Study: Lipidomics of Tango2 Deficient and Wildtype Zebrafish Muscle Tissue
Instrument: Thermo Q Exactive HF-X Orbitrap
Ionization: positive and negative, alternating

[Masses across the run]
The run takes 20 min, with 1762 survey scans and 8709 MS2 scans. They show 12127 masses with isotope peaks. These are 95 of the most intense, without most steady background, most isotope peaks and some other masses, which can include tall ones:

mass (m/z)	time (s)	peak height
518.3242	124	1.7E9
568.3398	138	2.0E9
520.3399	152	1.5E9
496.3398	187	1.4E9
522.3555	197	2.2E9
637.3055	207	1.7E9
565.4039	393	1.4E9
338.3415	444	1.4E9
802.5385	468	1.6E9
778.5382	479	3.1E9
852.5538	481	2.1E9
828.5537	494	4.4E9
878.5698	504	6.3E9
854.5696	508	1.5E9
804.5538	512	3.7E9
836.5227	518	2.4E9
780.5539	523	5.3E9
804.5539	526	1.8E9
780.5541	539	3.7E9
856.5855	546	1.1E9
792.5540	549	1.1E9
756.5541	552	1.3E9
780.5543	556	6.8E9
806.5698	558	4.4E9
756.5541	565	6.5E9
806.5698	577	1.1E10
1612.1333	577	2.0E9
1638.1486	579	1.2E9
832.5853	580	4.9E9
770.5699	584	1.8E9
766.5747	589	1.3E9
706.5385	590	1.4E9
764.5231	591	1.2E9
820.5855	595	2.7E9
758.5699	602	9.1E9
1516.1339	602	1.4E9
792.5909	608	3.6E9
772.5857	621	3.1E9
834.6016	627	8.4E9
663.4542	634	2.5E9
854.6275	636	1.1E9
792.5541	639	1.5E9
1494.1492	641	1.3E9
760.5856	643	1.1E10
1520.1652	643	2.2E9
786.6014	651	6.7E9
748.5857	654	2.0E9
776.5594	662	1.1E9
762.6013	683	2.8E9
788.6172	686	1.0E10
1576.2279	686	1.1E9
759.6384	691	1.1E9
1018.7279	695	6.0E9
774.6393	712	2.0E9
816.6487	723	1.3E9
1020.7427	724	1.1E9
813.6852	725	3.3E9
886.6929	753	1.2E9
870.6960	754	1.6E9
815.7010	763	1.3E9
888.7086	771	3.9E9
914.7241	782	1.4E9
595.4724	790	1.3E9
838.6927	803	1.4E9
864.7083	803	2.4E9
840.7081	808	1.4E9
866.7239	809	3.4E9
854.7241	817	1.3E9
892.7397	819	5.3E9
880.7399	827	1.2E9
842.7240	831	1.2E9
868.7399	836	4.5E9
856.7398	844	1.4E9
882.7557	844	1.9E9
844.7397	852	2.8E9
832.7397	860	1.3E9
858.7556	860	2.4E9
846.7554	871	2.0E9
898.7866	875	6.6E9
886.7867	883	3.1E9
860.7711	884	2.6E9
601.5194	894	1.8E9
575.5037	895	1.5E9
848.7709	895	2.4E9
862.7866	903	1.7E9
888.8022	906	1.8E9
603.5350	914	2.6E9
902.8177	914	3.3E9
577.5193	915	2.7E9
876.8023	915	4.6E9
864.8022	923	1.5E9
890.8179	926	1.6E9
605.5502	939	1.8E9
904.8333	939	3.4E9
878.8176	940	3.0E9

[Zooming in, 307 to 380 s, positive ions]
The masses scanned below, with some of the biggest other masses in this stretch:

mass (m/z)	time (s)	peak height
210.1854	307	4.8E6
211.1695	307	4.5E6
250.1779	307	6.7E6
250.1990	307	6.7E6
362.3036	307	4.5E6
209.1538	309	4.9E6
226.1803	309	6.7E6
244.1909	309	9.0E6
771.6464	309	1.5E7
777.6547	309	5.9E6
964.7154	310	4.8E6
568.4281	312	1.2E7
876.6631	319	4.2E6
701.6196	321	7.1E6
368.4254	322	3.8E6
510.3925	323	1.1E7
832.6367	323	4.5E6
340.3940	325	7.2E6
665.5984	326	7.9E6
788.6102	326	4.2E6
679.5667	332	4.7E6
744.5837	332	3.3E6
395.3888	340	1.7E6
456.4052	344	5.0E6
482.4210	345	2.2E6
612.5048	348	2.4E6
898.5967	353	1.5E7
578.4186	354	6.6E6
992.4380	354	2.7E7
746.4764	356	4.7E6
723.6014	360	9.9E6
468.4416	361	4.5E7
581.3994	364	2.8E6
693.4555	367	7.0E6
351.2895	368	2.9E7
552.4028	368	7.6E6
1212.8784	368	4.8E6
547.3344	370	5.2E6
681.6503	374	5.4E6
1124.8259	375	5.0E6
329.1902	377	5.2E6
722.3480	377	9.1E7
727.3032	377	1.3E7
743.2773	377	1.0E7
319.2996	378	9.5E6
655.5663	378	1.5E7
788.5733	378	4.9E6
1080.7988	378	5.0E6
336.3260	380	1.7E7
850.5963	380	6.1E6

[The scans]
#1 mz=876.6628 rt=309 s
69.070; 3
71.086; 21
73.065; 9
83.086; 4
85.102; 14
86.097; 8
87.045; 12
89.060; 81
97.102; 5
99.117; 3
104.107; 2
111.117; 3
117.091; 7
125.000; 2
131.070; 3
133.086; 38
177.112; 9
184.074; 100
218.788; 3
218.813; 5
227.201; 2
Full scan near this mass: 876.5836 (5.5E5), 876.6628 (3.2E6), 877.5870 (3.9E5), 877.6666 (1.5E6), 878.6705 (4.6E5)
Small ions: 117.091 C6H13O2+, 97.102 C7H13+, 89.060 C4H9O2+, 87.045 C4H7O2+, 86.097 C5H12N+, 85.102 C6H13+, 73.065 C4H9O+, 71.086 C5H11+. Commonly read as 89.060 (polyethylene glycol unit), though other structures fit. No confident formula. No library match.

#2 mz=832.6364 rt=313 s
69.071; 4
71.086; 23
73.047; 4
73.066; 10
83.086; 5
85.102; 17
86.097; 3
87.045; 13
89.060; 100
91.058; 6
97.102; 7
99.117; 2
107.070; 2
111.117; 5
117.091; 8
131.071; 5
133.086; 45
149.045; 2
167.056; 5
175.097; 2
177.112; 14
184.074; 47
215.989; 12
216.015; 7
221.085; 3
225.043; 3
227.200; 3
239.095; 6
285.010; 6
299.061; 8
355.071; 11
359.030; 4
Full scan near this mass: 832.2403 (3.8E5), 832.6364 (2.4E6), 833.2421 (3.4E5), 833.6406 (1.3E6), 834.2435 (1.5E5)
Likely siloxane background ion. This scan alone may not settle the call.

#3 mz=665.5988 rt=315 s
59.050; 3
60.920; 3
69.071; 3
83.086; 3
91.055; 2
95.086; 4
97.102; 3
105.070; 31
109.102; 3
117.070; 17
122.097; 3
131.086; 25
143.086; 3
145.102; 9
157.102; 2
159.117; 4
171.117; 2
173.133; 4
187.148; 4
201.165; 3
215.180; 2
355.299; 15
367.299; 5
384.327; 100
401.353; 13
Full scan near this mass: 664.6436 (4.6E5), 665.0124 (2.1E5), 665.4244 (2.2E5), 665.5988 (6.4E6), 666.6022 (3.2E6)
Tentative composition C44H77N2O2+.
Candidates for C44H76N2O2 [M+H]+, with the chance of each: CCCCCCCCC=CCCCCCCCC(=O)NCc1cccc(CNC(=O)CCCCCCCC=CCCCCCCCC)c1 (0.10); CCCCCCCCC=CCCCCCCCC(=O)NCc1ccc(CNC(=O)CCCCCCCC=CCCCCCCCC)cc1 (0.05); something else (0.85)
Assigned peaks: 401.353: C26H45N2O+; 384.327: C26H42NO+; 187.148: C14H19+; 173.133: C13H17+; 159.117: C12H15+; 145.102: C11H13+; 131.086: C10H11+; 117.070: C9H9+; 105.070: C8H9+; 95.086: C7H11+

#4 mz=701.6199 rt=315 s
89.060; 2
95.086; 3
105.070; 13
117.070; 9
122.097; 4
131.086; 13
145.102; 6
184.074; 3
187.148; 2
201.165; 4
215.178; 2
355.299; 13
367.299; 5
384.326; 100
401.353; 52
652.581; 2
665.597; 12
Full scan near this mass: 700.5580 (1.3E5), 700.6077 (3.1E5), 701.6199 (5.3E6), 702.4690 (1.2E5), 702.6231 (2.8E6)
Tentative composition C44H81N2O4+. Likely class: Fatty Acyls.
Candidates for C44H80N2O4 [M+H]+, with the chance of each: CCCCCCC(O)CCCCCCCCCCC(=O)NCc1cccc(CNC(=O)CCCCCCCCCCC(O)CCCCCC)c1 (0.43); something else (0.57)
Assigned peaks: 401.353: C26H45N2O+; 384.326: C26H42NO+; 145.102: C11H13+; 131.086: C10H11+; 117.070: C9H9+; 105.070: C8H9+

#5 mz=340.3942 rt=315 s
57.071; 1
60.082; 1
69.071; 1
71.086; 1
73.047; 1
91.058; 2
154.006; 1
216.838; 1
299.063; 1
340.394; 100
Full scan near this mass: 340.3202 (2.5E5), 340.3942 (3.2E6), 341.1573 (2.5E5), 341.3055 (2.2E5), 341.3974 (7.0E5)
Tentative composition C23H50N+.

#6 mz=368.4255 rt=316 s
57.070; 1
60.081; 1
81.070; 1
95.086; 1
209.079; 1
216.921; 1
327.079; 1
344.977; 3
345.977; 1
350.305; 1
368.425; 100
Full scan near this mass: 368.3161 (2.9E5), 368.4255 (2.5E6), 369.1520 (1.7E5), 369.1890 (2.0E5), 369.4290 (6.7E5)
Tentative composition C25H54N+. This scan alone may not settle the call.

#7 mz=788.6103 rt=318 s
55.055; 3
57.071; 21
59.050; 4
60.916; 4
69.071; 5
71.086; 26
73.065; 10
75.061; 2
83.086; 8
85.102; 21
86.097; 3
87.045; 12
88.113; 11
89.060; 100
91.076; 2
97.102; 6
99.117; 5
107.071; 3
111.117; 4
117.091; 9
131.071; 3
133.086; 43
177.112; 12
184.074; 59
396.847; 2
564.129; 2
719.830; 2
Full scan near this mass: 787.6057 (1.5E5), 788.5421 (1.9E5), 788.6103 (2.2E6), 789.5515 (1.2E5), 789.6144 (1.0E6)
Small ions: 117.091 C6H13O2+, 97.102 C7H13+, 89.060 C4H9O2+, 88.113 C5H14N+, 87.045 C4H7O2+, 85.102 C6H13+, 83.086 C6H11+, 73.065 C4H9O+, 71.086 C5H11+, 57.071 C4H9+. Commonly read as 89.060 (polyethylene glycol unit), though other structures fit. No confident formula. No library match.

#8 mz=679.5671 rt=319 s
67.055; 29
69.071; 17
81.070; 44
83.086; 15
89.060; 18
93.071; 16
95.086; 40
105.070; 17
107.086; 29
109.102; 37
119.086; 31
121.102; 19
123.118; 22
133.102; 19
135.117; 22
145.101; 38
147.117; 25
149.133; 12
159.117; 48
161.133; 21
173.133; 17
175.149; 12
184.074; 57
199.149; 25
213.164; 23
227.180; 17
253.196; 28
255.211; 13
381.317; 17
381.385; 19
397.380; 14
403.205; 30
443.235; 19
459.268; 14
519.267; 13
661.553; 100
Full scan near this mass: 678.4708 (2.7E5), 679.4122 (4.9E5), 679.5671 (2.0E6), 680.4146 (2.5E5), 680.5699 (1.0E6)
Small ions: 173.133 C13H17+, 161.133 C12H17+, 159.117 C12H15+, 149.133 C11H17+, 147.117 C11H15+, 145.101 C11H13+, 135.117 C10H15+, 133.102 C10H13+, 123.118 C9H15+, 121.102 C9H13+, 119.086 C9H11+, 109.102 C8H13+, 107.086 C8H11+, 105.070 C8H9+, 95.086 C7H11+, 93.071 C7H9+, 89.060 C4H9O2+, 83.086 C6H11+, 81.070 C6H9+, 69.071 C5H9+, 67.055 C5H7+. Commonly read as 89.060 (polyethylene glycol unit), though other structures fit. No confident formula. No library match.

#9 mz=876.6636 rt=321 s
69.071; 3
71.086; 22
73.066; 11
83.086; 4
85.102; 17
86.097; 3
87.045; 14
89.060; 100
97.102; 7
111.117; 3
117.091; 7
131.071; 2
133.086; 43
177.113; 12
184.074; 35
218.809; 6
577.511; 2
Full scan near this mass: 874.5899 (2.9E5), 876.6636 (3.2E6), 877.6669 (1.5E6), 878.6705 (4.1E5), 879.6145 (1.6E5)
Small ions: 133.086 C6H13O3+, 117.091 C6H13O2+, 97.102 C7H13+, 89.060 C4H9O2+, 87.045 C4H7O2+, 85.102 C6H13+, 73.066 C4H9O+, 71.086 C5H11+. Commonly read as 133.086 (polyethylene glycol unit), 89.060 (polyethylene glycol unit), though other structures fit. No confident formula. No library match.

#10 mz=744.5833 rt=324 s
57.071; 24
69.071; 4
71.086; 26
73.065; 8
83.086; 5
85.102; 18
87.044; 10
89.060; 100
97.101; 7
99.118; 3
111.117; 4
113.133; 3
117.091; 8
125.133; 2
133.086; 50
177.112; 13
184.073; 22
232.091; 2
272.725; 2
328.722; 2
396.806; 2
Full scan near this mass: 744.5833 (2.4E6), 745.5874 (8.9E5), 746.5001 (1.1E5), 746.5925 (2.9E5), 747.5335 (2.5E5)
C38H82NO12+; most likely C38H78O12 as [M+NH4]+. No structure assigned. Likely class: Organooxygen compounds.
Candidates for C38H78O12 [M+NH4]+, with the chance of each: CCCCCCCCCCCCCCCCOCCOCCOCCOCCOCCOCCOCCOCCOCCOCCOCCO (0.44); something else (0.56)
Assigned peaks: 177.112: C8H17O4+; 133.086: C6H13O3+; 117.091: C6H13O2+; 97.101: C7H13+; 89.060: C4H9O2+; 87.044: C4H7O2+; 85.102: C6H13+; 83.086: C6H11+; 73.065: C4H9O+; 71.086: C5H11+; 57.071: C4H9+

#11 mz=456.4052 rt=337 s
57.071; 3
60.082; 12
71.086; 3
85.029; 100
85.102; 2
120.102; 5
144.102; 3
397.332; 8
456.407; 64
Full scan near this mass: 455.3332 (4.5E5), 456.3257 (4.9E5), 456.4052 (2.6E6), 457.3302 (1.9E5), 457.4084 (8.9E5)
[M+H]+ of CAR 20:0, C27H53NO4 (rule-based lipid annotation).
Assigned peaks: 456.407: precursor; 397.332: C24H45O4+ (loss of C3H9N); 120.102: C5H14NO2+; 85.029: C4H5O2+; 60.082: C3H10N+

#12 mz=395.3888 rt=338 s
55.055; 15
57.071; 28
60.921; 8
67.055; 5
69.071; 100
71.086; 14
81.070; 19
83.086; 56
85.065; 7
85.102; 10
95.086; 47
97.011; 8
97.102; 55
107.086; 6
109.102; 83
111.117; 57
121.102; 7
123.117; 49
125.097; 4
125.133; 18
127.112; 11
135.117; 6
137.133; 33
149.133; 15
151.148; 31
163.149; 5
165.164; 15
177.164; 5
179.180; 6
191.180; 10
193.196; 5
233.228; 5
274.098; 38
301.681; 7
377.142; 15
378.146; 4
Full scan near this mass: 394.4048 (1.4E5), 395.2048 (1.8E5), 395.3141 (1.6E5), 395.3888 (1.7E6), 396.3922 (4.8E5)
C26H51O2+; most likely C26H50O2 as [M+H]+. No structure assigned. This scan alone may not settle the call.
Assigned peaks: 193.196: C14H25+; 191.180: C14H23+; 179.180: C13H23+; 177.164: C13H21+; 165.164: C12H21+; 163.149: C12H19+; 151.148: C11H19+; 149.133: C11H17+; 137.133: C10H17+; 135.117: C10H15+; 127.112: C8H15O+; 125.133: C9H17+; 123.117: C9H15+; 121.102: C9H13+; 111.117: C8H15+; 109.102: C8H13+; 107.086: C8H11+; 97.102: C7H13+; 95.086: C7H11+; 85.102: C6H13+; 85.065: C5H9O+; 83.086: C6H11+; 81.070: C6H9+; 71.086: C5H11+; 69.071: C5H9+; 67.055: C5H7+; 57.071: C4H9+; 55.055: C4H7+

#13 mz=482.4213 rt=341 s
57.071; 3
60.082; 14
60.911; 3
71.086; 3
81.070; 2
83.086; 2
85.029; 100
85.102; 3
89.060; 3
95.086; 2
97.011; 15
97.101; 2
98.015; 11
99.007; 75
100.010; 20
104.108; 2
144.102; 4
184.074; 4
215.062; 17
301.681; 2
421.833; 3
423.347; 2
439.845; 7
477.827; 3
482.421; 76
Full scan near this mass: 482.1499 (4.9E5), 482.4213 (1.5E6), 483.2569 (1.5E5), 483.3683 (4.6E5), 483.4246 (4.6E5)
Fragments are those of a acylcarnitine. Mass fits CAR 22:1, C29H55NO4, as [M+H]+.
Assigned peaks: 482.421: precursor; 85.029: C4H5O2+; 60.082: C3H10N+

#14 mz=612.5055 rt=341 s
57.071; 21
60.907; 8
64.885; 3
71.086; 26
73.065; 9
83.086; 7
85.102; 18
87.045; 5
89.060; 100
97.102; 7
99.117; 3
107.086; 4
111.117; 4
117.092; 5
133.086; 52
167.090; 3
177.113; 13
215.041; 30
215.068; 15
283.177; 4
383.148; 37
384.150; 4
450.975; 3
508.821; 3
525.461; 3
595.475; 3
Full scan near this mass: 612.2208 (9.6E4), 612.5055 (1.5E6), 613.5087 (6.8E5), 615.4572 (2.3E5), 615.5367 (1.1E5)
[M+NH4]+ of C32H66O9; a weak lead is CCCCCCCCCCCCCCCCOCCOCCOCCOCCOCCOCCOCCOCCO or something close to it. Likely class: Organooxygen compounds.
Assigned peaks: 215.041: C5H11O9+; 117.092: C6H13O2+; 97.102: C7H13+; 87.045: C4H7O2+; 85.102: C6H13+; 83.086: C6H11+; 73.065: C4H9O+; 71.086: C5H11+; 57.071: C4H9+

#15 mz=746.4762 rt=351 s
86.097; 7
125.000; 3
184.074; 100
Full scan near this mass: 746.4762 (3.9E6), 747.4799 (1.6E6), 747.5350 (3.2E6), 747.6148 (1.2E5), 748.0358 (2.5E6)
Probably PC 34:8, C42H68NO8P, as [M+H]+.
Assigned peaks: 184.074: C5H15NO4P+; 86.097: C5H12N+

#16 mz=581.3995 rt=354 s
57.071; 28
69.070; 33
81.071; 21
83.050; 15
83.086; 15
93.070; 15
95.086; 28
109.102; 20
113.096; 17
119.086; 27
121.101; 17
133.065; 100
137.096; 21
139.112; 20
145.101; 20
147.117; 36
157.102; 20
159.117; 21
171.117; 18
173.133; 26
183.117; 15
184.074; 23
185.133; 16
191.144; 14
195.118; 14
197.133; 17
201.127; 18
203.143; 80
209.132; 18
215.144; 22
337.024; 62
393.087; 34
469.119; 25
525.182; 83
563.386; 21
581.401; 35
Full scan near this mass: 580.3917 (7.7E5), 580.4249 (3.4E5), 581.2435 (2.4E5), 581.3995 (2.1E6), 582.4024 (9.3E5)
C40H53O3+; most likely C40H52O3 as [M+H]+. No structure assigned. Likely class: Prenol lipids.
Candidates for C40H52O3 [M+H]+, with the chance of each: Phoenicoxanthin, CC(C=CC=C(C)C=CC1=C(C)C(=O)CCC1(C)C)=CC=CC=C(C)C=CC=C(C)C=CC1=C(C)C(=O)C(O)CC1(C)C (0.15); something else (0.85)
Assigned peaks: 581.401: precursor; 215.144: C15H19O+; 203.143: C14H19O+; 201.127: C14H17O+; 197.133: C15H17+; 195.118: C15H15+; 191.144: C13H19O+; 185.133: C14H17+; 183.117: C14H15+; 173.133: C13H17+; 171.117: C13H15+; 159.117: C12H15+; 157.102: C12H13+; 147.117: C11H15+; 145.101: C11H13+; 139.112: C9H15O+; 137.096: C9H13O+; 133.065: C9H9O+; 121.101: C9H13+; 119.086: C9H11+; 113.096: C7H13O+; 109.102: C8H13+; 95.086: C7H11+; 93.070: C7H9+; 83.086: C6H11+; 83.050: C5H7O+; 81.071: C6H9+; 69.070: C5H9+; 57.071: C4H9+

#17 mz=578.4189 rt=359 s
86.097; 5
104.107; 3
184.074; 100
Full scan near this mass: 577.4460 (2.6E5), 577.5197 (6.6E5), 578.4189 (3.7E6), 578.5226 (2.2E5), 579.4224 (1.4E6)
Level 3: LPC 22:1 | C30H60NO7P | [M+H]+. Double-bond position and branching are not determined.
Assigned peaks: 184.074: C5H15NO4P+; 86.097: C5H12N+

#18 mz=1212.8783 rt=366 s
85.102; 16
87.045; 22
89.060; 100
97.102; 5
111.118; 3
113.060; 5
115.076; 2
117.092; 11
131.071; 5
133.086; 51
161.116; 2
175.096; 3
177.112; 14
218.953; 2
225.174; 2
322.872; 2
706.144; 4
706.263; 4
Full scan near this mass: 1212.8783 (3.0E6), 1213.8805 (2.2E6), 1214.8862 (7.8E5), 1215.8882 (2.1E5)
C60H126NO22+; most likely C60H122O22 as [M+NH4]+. No structure assigned.
Candidates for C60H122O22 [M+NH4]+, with the chance of each: CCCCCCCCCCCCCCCCCCOCCOCCOCCOCCOCCOCCOCCOCCOCCOCCOCCOCCOCCOCCOCCOCCOCCOCCOCCOCCOCCO (0.42); something else (0.58)
Assigned peaks: 177.112: C8H17O4+; 133.086: C6H13O3+; 131.071: C6H11O3+; 117.092: C6H13O2+; 113.060: C6H9O2+; 97.102: C7H13+; 89.060: C4H9O2+; 87.045: C4H7O2+; 85.102: C6H13+

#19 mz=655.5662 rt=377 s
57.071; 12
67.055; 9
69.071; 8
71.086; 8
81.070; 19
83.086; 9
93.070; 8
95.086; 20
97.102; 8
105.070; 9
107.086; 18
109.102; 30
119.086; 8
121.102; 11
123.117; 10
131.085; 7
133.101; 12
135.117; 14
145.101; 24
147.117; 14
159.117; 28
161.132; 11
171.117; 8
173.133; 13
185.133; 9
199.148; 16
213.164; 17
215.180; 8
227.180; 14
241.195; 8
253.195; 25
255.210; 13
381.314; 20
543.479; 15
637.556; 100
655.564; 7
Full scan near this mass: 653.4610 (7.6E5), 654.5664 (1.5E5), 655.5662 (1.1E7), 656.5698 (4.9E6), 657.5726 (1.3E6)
Ion formula C43H75O4+; adduct and structure open.
Assigned peaks: 655.564: precursor; 637.556: C43H73O3+ (loss of H2O); 543.479: C36H63O3+; 253.195: C19H25+; 227.180: C17H23+; 215.180: C16H23+; 199.148: C15H19+; 185.133: C14H17+; 173.133: C13H17+; 171.117: C13H15+; 161.132: C12H17+; 159.117: C12H15+; 147.117: C11H15+; 145.101: C11H13+; 135.117: C10H15+; 133.101: C10H13+; 131.085: C10H11+; 123.117: C9H15+; 121.102: C9H13+; 119.086: C9H11+; 109.102: C8H13+; 107.086: C8H11+; 105.070: C8H9+; 97.102: C7H13+; 95.086: C7H11+; 93.070: C7H9+; 83.086: C6H11+; 81.070: C6H9+; 71.086: C5H11+; 69.071: C5H9+; 67.055: C5H7+; 57.071: C4H9+

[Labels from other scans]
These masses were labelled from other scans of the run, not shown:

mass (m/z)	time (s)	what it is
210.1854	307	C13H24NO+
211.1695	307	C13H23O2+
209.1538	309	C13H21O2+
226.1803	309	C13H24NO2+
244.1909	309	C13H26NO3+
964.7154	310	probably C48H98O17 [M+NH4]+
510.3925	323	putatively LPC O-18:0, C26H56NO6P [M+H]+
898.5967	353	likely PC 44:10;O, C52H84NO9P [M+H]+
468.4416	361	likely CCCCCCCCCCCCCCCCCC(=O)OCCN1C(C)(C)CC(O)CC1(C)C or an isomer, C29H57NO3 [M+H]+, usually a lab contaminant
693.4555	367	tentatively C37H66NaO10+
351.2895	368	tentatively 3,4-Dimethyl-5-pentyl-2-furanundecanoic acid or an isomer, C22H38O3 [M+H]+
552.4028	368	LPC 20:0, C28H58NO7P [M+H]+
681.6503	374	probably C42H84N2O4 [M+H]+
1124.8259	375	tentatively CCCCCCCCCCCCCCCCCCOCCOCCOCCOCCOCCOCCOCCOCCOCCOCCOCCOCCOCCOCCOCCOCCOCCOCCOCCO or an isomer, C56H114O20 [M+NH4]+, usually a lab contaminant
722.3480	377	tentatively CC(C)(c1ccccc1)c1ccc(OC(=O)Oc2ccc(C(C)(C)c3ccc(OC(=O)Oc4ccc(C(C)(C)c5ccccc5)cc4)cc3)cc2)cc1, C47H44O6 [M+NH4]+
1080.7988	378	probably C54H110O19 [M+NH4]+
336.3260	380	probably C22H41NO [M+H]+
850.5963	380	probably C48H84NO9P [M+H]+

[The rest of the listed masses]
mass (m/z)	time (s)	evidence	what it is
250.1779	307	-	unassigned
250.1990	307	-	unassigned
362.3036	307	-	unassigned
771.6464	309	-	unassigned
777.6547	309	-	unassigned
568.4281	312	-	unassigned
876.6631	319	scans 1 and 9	unassigned
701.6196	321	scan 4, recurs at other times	tentatively C44H81N2O4+ (perhaps background, or a peak's tail)
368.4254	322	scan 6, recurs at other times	tentatively C25H54N+ (perhaps background, or a peak's tail)
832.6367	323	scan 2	probably a siloxane background ion
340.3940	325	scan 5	tentatively C23H50N+
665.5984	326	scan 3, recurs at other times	tentatively C44H77N2O2+ (perhaps background, or a peak's tail)
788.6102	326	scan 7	unassigned
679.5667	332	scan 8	unassigned
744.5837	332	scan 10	probably C38H78O12 [M+NH4]+
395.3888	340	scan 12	probably C26H50O2 [M+H]+
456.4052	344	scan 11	CAR 20:0, C27H53NO4 [M+H]+
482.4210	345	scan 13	CAR 22:1, C29H55NO4 [M+H]+
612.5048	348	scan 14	tentatively CCCCCCCCCCCCCCCCOCCOCCOCCOCCOCCOCCOCCOCCO or an isomer, C32H66O9 [M+NH4]+, usually a lab contaminant
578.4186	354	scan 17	LPC 22:1, C30H60NO7P [M+H]+
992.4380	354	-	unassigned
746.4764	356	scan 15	likely PC 34:8, C42H68NO8P [M+H]+
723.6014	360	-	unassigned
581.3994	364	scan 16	probably C40H52O3 [M+H]+
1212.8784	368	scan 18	probably C60H122O22 [M+NH4]+
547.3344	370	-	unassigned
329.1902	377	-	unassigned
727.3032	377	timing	probably [M+Na]+ of the molecule that gives 722.3480 (C47H44O6)
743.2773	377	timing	probably [M+K]+ of the molecule that gives 722.3480 (C47H44O6)
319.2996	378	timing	probably [M+H-NH3]+ of the molecule that gives 336.3260 (C22H41NO)
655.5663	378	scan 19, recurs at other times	C43H75O4+ (perhaps background, or a peak's tail)
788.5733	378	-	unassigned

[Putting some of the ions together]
- At 377 s, 3 masses probably come from one molecule, tentatively CC(C)(c1ccccc1)c1ccc(OC(=O)Oc2ccc(C(C)(C)c3ccc(OC(=O)Oc4ccc(C(C)(C)c5ccccc5)cc4)cc3)cc2)cc1 (C47H44O6): 722.3480 [M+NH4]+, 727.3032 [M+Na]+ and 743.2773 [M+K]+.
- At 380 s, 2 masses probably come from one molecule, C22H41NO: 336.3260 [M+H]+ and 319.2996 [M+H-NH3]+.